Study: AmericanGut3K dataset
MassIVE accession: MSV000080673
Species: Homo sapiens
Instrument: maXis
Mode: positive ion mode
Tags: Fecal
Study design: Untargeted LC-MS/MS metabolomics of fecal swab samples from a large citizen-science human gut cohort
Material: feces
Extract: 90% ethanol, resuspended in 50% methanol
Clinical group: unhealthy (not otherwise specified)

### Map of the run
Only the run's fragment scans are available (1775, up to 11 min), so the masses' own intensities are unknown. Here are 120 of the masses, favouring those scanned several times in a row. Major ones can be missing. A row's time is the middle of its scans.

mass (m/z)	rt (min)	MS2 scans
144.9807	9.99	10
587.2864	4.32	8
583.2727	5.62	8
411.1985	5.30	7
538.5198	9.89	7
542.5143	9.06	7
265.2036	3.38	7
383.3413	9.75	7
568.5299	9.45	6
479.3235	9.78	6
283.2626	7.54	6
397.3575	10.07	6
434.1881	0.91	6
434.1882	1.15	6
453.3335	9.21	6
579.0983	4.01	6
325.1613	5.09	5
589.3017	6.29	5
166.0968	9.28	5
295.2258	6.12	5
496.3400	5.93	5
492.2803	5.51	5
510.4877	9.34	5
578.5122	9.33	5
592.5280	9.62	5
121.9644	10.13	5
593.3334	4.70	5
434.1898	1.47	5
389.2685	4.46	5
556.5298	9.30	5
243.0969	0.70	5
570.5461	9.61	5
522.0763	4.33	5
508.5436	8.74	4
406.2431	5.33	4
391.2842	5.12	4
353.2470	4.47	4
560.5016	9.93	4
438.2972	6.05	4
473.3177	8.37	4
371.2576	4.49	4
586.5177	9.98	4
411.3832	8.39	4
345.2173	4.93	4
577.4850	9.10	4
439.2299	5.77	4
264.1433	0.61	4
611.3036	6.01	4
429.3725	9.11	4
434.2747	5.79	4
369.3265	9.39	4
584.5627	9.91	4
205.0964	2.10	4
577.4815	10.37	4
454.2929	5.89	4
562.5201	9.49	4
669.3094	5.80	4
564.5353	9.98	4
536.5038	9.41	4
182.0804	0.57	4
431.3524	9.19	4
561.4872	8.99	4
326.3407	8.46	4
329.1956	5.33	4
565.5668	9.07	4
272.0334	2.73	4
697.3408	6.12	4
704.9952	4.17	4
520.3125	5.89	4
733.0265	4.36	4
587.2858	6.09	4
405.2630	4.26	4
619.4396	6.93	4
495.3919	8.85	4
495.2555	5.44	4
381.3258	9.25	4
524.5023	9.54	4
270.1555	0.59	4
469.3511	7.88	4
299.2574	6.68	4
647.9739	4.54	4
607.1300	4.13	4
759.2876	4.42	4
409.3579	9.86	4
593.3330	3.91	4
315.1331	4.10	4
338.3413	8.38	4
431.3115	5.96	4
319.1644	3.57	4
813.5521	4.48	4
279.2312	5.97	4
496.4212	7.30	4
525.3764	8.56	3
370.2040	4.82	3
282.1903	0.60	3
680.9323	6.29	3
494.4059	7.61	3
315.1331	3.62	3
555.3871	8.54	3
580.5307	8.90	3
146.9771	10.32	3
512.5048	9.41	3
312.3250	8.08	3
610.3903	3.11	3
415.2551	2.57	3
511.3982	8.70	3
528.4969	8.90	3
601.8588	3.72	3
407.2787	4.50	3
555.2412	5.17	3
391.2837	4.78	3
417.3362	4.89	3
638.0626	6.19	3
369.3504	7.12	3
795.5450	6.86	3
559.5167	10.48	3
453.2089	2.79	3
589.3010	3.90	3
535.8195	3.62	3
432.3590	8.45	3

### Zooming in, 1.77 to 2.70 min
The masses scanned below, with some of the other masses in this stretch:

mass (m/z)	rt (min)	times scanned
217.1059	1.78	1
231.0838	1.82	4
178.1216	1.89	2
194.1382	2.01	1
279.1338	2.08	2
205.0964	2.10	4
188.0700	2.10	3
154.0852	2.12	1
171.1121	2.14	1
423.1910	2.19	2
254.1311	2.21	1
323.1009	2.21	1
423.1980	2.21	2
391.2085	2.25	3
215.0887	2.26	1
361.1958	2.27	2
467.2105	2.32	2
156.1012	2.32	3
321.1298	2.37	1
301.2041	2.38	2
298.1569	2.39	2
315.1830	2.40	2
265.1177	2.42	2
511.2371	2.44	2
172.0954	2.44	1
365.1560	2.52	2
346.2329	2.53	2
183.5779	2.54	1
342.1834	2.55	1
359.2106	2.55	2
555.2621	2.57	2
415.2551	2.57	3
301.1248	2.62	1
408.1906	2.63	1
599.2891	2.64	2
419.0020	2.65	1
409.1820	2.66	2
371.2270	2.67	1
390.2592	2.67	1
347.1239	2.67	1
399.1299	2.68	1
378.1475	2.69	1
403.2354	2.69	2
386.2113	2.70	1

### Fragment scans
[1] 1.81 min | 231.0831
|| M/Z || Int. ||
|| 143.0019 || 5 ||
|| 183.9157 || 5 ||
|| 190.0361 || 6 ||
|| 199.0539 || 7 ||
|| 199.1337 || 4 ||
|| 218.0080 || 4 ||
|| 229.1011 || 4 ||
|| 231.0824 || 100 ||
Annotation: Best ion formula, uncertain: C8H16NaO6+. Another ion of the same compound would help confirm this.

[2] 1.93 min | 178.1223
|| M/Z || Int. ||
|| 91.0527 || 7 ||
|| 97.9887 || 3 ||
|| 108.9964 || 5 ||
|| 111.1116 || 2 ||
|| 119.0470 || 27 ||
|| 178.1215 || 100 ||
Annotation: The ion is C11H16NO+.

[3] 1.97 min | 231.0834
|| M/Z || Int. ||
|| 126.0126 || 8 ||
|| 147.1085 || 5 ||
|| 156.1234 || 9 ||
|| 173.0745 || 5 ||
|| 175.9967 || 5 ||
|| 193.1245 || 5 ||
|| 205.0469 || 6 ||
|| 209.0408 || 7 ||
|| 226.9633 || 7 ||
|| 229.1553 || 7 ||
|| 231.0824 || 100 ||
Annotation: Best ion formula, uncertain: C8H16NaO6+. Another ion of the same compound would help confirm this.

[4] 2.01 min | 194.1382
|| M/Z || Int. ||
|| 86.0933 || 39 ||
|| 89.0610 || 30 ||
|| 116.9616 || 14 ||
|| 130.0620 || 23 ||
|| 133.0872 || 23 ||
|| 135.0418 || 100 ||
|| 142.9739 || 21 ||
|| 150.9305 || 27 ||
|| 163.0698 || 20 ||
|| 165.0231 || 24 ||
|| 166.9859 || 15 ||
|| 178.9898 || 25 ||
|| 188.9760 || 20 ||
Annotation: Best ion formula, uncertain: C8H20NO4+.

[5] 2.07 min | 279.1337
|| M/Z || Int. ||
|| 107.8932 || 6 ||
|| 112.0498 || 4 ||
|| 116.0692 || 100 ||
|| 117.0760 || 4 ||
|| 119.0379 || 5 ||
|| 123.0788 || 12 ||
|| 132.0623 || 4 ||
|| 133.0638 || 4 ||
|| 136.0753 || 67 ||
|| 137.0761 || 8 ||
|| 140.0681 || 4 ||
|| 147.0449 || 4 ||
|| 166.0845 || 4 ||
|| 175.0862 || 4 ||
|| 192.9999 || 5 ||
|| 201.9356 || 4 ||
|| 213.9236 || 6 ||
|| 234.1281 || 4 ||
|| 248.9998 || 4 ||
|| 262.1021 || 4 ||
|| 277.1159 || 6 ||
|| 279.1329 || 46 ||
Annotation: The ion is C14H19N2O4+. This scan alone may not settle the call.

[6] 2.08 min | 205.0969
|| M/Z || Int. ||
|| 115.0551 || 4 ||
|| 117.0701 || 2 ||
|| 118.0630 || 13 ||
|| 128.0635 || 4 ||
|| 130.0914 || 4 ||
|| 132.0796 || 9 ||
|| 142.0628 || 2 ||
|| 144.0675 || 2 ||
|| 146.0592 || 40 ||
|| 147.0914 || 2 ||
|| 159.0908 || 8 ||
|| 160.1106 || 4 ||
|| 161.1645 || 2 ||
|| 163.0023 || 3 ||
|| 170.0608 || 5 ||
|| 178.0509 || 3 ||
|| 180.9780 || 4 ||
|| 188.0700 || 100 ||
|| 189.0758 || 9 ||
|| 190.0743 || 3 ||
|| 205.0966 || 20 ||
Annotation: Level 3: C11H12N2O2 | [M+H]+ | Tryptophan or isomer | NC(Cc1c[nH]c2ccccc12)C(=O)O Could also be O=C(O)CNCc1c[nH]c2ccccc12. (Indoles and derivatives).
Fragment ions:
205.0966: precursor
188.0700: C11H10NO2+
170.0608: C11H8NO+
159.0908: C10H11N2+
146.0592: C9H8NO+
132.0796: C9H10N+

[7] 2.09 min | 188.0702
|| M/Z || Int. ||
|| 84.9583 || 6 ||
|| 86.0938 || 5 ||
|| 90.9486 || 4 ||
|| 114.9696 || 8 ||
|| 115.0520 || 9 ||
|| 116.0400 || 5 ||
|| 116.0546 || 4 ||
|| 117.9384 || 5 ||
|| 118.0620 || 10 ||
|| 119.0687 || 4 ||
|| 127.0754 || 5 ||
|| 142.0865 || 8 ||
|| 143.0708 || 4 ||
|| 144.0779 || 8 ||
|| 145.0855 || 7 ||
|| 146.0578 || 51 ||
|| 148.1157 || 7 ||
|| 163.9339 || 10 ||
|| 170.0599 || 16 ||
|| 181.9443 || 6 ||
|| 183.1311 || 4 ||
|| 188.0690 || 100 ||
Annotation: Elutes with scan 6, and the two masses fit one molecule, C11H12N2O2, as [M+H]+ there and [M+H-NH3]+ here. The ion is then C11H10NO2+.

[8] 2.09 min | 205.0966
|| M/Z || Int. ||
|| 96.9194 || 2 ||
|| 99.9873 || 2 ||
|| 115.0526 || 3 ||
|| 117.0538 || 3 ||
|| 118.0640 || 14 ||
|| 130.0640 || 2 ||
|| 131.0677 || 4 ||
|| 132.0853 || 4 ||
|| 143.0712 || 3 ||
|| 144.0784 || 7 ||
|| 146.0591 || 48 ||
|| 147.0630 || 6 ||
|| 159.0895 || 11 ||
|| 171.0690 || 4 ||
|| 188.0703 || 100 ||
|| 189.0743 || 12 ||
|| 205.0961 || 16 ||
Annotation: Level 2: Tryptophan | C11H12N2O2 | [M+H]+ | NC(Cc1c[nH]c2ccccc12)C(=O)O The spectrum does not separate it from O=C(O)CNCc1c[nH]c2ccccc12.
Fragment ions:
205.0961: precursor
188.0703: C11H10NO2+
146.0591: C9H8NO+
130.0640: C9H8N+
118.0640: C8H8N+

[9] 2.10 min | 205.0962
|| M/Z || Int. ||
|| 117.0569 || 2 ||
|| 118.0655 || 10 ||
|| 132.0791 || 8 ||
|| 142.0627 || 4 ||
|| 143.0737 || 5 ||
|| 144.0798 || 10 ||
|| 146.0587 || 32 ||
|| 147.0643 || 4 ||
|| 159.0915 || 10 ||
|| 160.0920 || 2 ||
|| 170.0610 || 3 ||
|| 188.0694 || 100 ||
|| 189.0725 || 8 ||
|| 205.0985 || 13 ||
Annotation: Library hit: Tryptophan; C11H12N2O2; [M+H]+; NC(Cc1c[nH]c2ccccc12)C(=O)O. Alternative with the same formula: O=C(O)CNCc1c[nH]c2ccccc12. (Indoles and derivatives).
Fragment ions:
205.0985: precursor
188.0694: C11H10NO2+
159.0915: C10H11N2+
146.0587: C9H8NO+
144.0798: C10H10N+
118.0655: C8H8N+

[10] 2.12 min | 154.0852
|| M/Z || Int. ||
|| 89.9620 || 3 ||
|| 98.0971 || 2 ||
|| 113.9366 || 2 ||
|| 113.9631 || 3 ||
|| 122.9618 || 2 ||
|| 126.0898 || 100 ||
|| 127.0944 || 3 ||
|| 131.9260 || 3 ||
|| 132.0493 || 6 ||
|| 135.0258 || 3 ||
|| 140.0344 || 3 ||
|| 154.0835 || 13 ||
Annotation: Best ion formula, uncertain: C8H12NO2+. This scan alone may not settle the call.

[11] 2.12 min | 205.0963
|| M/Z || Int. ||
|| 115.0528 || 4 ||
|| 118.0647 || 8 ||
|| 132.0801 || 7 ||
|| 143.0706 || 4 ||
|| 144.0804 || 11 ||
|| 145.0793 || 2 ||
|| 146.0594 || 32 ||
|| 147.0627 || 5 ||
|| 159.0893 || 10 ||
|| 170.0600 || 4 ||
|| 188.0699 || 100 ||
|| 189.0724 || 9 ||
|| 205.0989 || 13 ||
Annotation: Neutral formula C11H12N2O2 ([M+H]+); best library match Tryptophan, SMILES C(=O)(O)C(N)Cc1c[nH]c2ccccc12. Could also be O=C(O)CNCc1c[nH]c2ccccc12.
Fragment ions:
205.0989: precursor
188.0699: C11H10NO2+
170.0600: C11H8NO+
146.0594: C9H8NO+
144.0804: C10H10N+
132.0801: C9H10N+
118.0647: C8H8N+

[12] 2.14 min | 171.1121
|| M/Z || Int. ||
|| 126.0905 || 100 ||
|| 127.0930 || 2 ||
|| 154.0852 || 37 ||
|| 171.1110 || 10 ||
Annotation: Best structure, with high confidence: Levetiracetam, CCC(C(N)=O)N1CCCC1=O (C8H14N2O2, [M+H]+).
Fragment ions:
171.1110: precursor
154.0852: C8H12NO2+
126.0905: C7H12NO+
Possible structures for C8H14N2O2 [M+H]+ (probability):
Levetiracetam, CCC(C(N)=O)N1CCCC1=O (94%)
not listed (6%)

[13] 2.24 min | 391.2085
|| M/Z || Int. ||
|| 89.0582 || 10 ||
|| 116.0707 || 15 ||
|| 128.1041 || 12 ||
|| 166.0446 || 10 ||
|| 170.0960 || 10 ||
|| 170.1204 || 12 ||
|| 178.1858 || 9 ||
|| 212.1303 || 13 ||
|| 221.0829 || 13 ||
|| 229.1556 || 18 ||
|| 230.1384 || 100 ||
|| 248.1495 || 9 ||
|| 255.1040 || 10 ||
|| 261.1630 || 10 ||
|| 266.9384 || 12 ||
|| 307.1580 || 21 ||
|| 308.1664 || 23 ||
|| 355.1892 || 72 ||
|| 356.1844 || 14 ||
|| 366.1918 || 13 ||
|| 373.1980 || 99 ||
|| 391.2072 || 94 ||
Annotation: Likely formula C17H30N2O8 ([M+H]+, ion C17H31N2O8+). Likely class: Carboxylic acids and derivatives. This scan alone may not settle the call.
Fragment ions:
391.2072: precursor
373.1980: C17H29N2O7+
248.1495: C11H22NO5+
230.1384: C11H20NO4+
229.1556: C11H21N2O3+
212.1303: C14H16N2+•
170.0960: C12H12N+
116.0707: C5H10NO2+
Possible structures for C17H30N2O8 [M+H]+ (probability):
CC(C)CC(NCC(=O)C(O)C(O)C(O)CO)C(=O)N1CCCC1C(=O)O (in silico) (14%)
not listed (86%)

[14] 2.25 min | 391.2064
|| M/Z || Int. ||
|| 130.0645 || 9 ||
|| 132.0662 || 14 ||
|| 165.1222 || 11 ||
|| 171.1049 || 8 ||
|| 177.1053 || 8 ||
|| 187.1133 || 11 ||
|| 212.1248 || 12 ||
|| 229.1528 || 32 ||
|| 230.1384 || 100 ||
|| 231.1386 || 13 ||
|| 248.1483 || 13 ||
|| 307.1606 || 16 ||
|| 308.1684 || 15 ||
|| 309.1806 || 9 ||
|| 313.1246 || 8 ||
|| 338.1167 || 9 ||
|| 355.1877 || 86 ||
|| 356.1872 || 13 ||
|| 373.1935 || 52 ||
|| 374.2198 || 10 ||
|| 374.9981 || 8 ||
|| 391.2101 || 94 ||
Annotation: Candidate ion formulas, none certain: C17H31N2O8+ 0.57. The first would be C17H30N2O8 as [M+H]+. If C17H31N2O8+: assigned ions: 373.1935 C17H29N2O7+, 355.1877 C17H27N2O6+, 309.1806 C16H25N2O4+, 308.1684 C13H26NO7+, 248.1483 C11H22NO5+, 231.1386 C15H19O2+, 230.1384 C11H20NO4+, 229.1528 C11H21N2O3+, 165.1222 C6H17N2O3+, 132.0662 C5H10NO3+, 130.0645 C9H8N+. Mass differences fit H2O to 373.1935, C6H10O5 to 229.1528.

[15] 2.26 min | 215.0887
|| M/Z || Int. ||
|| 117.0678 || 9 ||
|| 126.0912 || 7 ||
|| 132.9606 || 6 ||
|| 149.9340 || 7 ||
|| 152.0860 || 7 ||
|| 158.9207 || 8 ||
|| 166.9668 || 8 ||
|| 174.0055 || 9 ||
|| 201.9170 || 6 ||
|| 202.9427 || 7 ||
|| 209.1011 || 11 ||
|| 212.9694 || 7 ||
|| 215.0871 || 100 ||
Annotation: Best ion formula, uncertain: C8H16NaO5+. This scan alone may not settle the call.

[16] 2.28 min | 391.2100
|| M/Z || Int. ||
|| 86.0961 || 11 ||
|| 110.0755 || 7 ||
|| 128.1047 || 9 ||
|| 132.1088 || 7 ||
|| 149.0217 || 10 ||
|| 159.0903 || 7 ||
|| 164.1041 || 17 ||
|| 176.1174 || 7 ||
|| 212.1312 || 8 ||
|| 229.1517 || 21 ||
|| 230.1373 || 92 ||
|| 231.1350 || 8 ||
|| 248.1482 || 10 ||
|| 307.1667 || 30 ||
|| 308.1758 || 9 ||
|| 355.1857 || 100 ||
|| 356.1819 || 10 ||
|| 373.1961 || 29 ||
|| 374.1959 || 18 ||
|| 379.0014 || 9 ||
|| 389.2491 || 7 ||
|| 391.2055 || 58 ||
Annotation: Likely formula C17H30N2O8 ([M+H]+, ion C17H31N2O8+). This scan alone may not settle the call.
Fragment ions:
391.2055: precursor
373.1961: C17H29N2O7+
355.1857: C17H27N2O6+
307.1667: C16H23N2O4+
248.1482: C11H22NO5+
231.1350: C10H19N2O4+
230.1373: C11H20NO4+
159.0903: C10H11N2+
86.0961: C5H12N+
Possible structures for C17H30N2O8 [M+H]+ (probability):
CC(C)CC(NCC(=O)C(O)C(O)C(O)CO)C(=O)N1CCCC1C(=O)O (in silico) (13%)
not listed (87%)

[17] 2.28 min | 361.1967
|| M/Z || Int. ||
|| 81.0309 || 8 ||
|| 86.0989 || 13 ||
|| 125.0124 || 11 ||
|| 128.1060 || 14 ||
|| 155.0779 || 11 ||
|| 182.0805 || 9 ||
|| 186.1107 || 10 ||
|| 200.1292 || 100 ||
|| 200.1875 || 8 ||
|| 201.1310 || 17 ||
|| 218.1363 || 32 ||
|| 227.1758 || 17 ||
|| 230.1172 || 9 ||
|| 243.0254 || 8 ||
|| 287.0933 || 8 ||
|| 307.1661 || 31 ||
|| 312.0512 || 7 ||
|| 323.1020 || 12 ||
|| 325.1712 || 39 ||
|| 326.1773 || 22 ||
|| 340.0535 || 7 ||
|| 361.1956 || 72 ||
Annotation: Best ion formula, uncertain: C16H29N2O7+. This scan alone may not settle the call.

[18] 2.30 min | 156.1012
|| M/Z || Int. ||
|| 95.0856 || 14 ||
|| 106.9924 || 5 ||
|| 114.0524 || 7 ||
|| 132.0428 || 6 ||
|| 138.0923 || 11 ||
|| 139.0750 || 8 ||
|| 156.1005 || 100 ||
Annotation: The ion is C8H14NO2+.

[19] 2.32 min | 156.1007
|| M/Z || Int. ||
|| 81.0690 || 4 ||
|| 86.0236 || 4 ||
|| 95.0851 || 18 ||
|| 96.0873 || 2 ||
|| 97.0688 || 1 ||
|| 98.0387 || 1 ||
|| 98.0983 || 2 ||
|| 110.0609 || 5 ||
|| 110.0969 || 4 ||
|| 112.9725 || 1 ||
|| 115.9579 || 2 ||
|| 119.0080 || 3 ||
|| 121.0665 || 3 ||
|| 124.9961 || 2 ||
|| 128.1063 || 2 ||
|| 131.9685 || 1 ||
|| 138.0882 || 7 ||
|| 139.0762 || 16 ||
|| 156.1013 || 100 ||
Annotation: Likely formula C8H13NO2 ([M+H]+, ion C8H14NO2+). This scan alone may not settle the call.
Fragment ions:
156.1013: precursor
128.1063: C7H14NO+
110.0969: C7H12N+
110.0609: C6H8NO+
95.0851: C7H11+
86.0236: C3H4NO2+
81.0690: C6H9+
Possible structures for C8H13NO2 [M+H]+ (probability):
6-amino-2-methylcyclohex-3-ene-1-carboxylic acid, CC1C=CCC(N)C1C(=O)O (6%)
5-(hydroxymethyl)-5-prop-2-enylpyrrolidin-2-one, C=CCC1(CO)CCC(=O)N1 (4%)
N-hydroxy-2-methylcyclohex-3-ene-1-carboxamide, CC1C=CCCC1C(=O)NO (4%)
not listed (86%)

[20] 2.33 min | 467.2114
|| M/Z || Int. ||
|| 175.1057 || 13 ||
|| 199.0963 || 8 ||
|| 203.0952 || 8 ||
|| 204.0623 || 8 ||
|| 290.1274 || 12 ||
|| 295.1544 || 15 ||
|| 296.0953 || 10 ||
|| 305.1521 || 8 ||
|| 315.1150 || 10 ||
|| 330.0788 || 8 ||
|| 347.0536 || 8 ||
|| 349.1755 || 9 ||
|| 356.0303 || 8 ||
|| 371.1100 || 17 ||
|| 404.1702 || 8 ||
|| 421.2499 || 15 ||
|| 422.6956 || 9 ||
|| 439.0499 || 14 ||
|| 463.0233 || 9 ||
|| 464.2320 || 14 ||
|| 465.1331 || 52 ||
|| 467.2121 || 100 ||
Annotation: Best ion formula, uncertain: C18H36NaO12+. This scan alone may not settle the call. Much of the strong signal is not assigned to this ion.

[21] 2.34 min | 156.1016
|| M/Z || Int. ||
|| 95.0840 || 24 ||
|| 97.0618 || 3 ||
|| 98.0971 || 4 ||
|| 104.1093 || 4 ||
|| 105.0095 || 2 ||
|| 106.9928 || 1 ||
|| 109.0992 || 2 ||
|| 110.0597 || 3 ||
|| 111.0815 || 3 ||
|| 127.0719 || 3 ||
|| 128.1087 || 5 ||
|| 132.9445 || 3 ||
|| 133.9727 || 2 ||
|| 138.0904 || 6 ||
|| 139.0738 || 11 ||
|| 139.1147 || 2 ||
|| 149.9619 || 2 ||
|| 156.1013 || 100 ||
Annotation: The ion is C8H14NO2+. This scan alone may not settle the call.

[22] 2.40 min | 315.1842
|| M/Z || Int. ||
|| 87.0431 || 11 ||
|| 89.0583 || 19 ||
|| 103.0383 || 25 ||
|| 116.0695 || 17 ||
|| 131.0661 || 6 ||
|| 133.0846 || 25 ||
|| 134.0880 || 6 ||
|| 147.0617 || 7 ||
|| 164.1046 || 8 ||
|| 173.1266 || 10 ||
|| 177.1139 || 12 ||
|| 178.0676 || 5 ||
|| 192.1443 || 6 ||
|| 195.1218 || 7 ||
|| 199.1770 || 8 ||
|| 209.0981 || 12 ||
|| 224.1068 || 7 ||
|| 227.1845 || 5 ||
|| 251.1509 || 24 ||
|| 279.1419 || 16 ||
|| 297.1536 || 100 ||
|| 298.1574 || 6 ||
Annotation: Reads as magnesium adduct ion (MgC15H31O3S+).

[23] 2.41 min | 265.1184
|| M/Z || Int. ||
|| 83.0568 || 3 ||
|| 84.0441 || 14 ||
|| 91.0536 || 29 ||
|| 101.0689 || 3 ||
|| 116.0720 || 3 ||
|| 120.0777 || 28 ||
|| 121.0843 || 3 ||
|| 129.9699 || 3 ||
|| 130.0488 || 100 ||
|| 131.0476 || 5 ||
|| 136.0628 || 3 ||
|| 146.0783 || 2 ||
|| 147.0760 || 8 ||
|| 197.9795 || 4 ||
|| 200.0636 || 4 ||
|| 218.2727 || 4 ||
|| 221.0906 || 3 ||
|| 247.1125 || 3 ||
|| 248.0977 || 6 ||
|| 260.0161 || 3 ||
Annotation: Level 3: C13H16N2O4 | [M+H]+ | Phenylacetylglutamine or isomer | NC(=O)CCC(NC(=O)Cc1ccccc1)C(=O)O. Belongs to Organic acids and derivatives > Carboxylic acids and derivatives.
Fragment ions:
147.0760: C5H11N2O3+
130.0488: C5H8NO3+
91.0536: C7H7+
84.0441: C4H6NO+

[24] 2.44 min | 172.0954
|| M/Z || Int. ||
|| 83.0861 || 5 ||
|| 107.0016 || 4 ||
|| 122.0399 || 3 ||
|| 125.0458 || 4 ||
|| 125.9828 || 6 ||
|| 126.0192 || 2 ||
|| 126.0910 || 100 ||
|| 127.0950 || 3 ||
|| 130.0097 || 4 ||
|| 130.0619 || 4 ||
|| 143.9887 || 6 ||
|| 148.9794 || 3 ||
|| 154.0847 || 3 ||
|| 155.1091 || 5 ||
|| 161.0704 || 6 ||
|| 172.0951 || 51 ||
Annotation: Likely formula C8H13NO3 ([M+H]+, ion C8H14NO3+). Likely class: Carboxylic acids and derivatives. This scan alone may not settle the call.
Fragment ions:
172.0951: precursor
126.0910: C7H12NO+
83.0861: C6H11+

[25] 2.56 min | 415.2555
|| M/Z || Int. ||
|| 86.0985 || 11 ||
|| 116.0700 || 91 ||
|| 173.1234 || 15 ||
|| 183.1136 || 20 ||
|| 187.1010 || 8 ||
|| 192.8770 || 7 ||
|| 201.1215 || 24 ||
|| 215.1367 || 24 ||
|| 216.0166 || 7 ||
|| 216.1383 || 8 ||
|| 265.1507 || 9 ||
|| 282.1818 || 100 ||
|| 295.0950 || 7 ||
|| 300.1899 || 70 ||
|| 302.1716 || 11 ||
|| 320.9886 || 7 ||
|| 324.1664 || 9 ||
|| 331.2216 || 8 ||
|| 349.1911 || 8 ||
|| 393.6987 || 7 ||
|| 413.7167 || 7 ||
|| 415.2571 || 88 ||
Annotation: Likely formula C19H34N4O6 ([M+H]+, ion C19H35N4O6+). Likely class: Polypeptides.
Fragment ions:
415.2571: precursor
331.2216: C16H31N2O5+
302.1716: C13H24N3O5+
300.1899: C14H26N3O4+
282.1818: C14H24N3O3+
265.1507: C9H21N4O5+
183.1136: C9H15N2O2+
116.0700: C5H10NO2+
Possible structures for C19H34N4O6 [M+H]+ (probability):
CC(C)CC(N)C(=O)NC(CO)C(=O)NC(C(=O)N1CCCC1C(=O)O)C(C)C (in silico) (12%)
CCC(C)C(N)C(=O)NC(CO)C(=O)NC(C(=O)N1CCCC1C(=O)O)C(C)C (in silico) (7%)
not listed (81%)

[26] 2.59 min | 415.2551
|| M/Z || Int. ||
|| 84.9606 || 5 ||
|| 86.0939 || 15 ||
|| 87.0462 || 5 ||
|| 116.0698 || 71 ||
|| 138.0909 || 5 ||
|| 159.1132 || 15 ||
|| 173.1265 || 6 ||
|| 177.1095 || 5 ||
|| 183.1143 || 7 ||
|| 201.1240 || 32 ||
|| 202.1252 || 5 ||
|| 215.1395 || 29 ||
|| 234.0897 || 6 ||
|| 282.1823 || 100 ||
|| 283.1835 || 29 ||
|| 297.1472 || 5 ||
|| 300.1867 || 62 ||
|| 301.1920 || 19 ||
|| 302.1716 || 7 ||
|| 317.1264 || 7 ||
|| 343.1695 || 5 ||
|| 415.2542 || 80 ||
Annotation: Likely formula C19H34N4O6 ([M+H]+, ion C19H35N4O6+). Likely class: Polypeptides.
Fragment ions:
415.2542: precursor
302.1716: C13H24N3O5+
215.1395: C10H19N2O3+
201.1240: C9H17N2O3+
159.1132: C7H15N2O2+
138.0909: C8H12NO+
116.0698: C5H10NO2+
Possible structures for C19H34N4O6 [M+H]+ (probability):
CC(C)CC(N)C(=O)NC(CO)C(=O)NC(C(=O)N1CCCC1C(=O)O)C(C)C (in silico) (12%)
CCC(C)C(N)C(=O)NC(CO)C(=O)NC(C(=O)N1CCCC1C(=O)O)C(C)C (in silico) (7%)
not listed (81%)

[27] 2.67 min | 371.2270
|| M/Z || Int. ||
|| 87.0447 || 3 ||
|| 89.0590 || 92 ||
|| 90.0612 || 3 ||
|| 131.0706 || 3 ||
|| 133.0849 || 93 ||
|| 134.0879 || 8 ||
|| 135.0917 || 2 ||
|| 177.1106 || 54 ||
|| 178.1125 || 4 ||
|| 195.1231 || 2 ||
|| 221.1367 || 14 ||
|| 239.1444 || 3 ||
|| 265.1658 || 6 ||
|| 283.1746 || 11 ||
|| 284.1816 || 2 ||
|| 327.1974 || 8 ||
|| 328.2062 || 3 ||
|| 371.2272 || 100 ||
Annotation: The ion is C16H35O9+. Likely class: Organooxygen compounds.
Fragment ions:
371.2272: precursor
283.1746: C12H27O7+
265.1658: C12H25O6+
221.1367: C10H21O5+
177.1106: C8H17O4+
133.0849: C6H13O3+
89.0590: C4H9O2+

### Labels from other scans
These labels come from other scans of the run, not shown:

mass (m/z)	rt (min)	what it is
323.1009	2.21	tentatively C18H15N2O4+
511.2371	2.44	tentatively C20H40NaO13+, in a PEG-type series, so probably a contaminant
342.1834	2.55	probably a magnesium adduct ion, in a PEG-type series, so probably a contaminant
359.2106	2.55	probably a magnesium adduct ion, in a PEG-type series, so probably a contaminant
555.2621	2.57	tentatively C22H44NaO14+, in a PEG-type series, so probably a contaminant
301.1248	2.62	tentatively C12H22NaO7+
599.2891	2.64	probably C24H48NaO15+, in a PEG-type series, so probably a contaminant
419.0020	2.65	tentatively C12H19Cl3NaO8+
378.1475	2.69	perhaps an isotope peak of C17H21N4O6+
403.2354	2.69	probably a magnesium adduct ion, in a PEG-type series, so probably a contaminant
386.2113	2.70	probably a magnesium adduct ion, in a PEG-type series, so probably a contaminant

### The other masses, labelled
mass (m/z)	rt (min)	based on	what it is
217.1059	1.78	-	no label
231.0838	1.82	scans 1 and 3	tentatively C8H16NaO6+
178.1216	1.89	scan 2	probably C11H16NO+
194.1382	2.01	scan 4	tentatively C8H20NO4+
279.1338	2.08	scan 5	probably C14H19N2O4+
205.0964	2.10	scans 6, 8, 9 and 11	putatively Tryptophan or an isomer, C11H12N2O2 [M+H]+
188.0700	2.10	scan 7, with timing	probably [M+H-NH3]+ of the molecule that gives 205.0964 (putatively Tryptophan or an isomer)
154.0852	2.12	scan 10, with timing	probably [M+H-NH3]+ of the molecule that gives 171.1121 (Levetiracetam)
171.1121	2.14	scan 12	Levetiracetam, C8H14N2O2 [M+H]+
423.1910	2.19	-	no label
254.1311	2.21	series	probably a PEG-type polymer or detergent, one of a series 44.026 Da apart in neutral mass
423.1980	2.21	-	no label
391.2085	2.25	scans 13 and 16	probably C17H30N2O8 [M+H]+
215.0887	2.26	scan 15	tentatively C8H16NaO5+
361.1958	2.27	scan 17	tentatively C16H29N2O7+
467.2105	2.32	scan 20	tentatively C18H36NaO12+ (the spectrum may be mixed), in a PEG-type series, so probably a contaminant
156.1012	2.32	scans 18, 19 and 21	probably C8H13NO2 [M+H]+
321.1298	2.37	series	probably a PEG-type polymer or detergent, one of a series 44.026 Da apart in neutral mass
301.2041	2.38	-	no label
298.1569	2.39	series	probably a PEG-type polymer or detergent, one of a series 44.026 Da apart in neutral mass
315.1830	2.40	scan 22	probably a magnesium adduct ion, in a PEG-type series, so probably a contaminant
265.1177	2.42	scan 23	tentatively Phenylacetylglutamine or an isomer, C13H16N2O4 [M+H]+
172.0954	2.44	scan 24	probably C8H13NO3 [M+H]+
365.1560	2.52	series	probably a PEG-type polymer or detergent, one of a series 44.026 Da apart in neutral mass
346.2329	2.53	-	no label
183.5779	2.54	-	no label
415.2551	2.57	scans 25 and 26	probably C19H34N4O6 [M+H]+
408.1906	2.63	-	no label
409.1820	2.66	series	probably a PEG-type polymer or detergent, one of a series 44.026 Da apart in neutral mass
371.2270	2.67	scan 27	C16H35O9+
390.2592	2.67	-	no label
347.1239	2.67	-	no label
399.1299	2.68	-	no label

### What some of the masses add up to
- At 2.10 min, 2 masses probably come from one molecule, putatively Tryptophan or an isomer (C11H12N2O2): 205.0964 [M+H]+ and 188.0700 [M+H-NH3]+.
- At 2.14 min, 2 masses probably come from one molecule, Levetiracetam (C8H14N2O2): 171.1121 [M+H]+ and 154.0852 [M+H-NH3]+.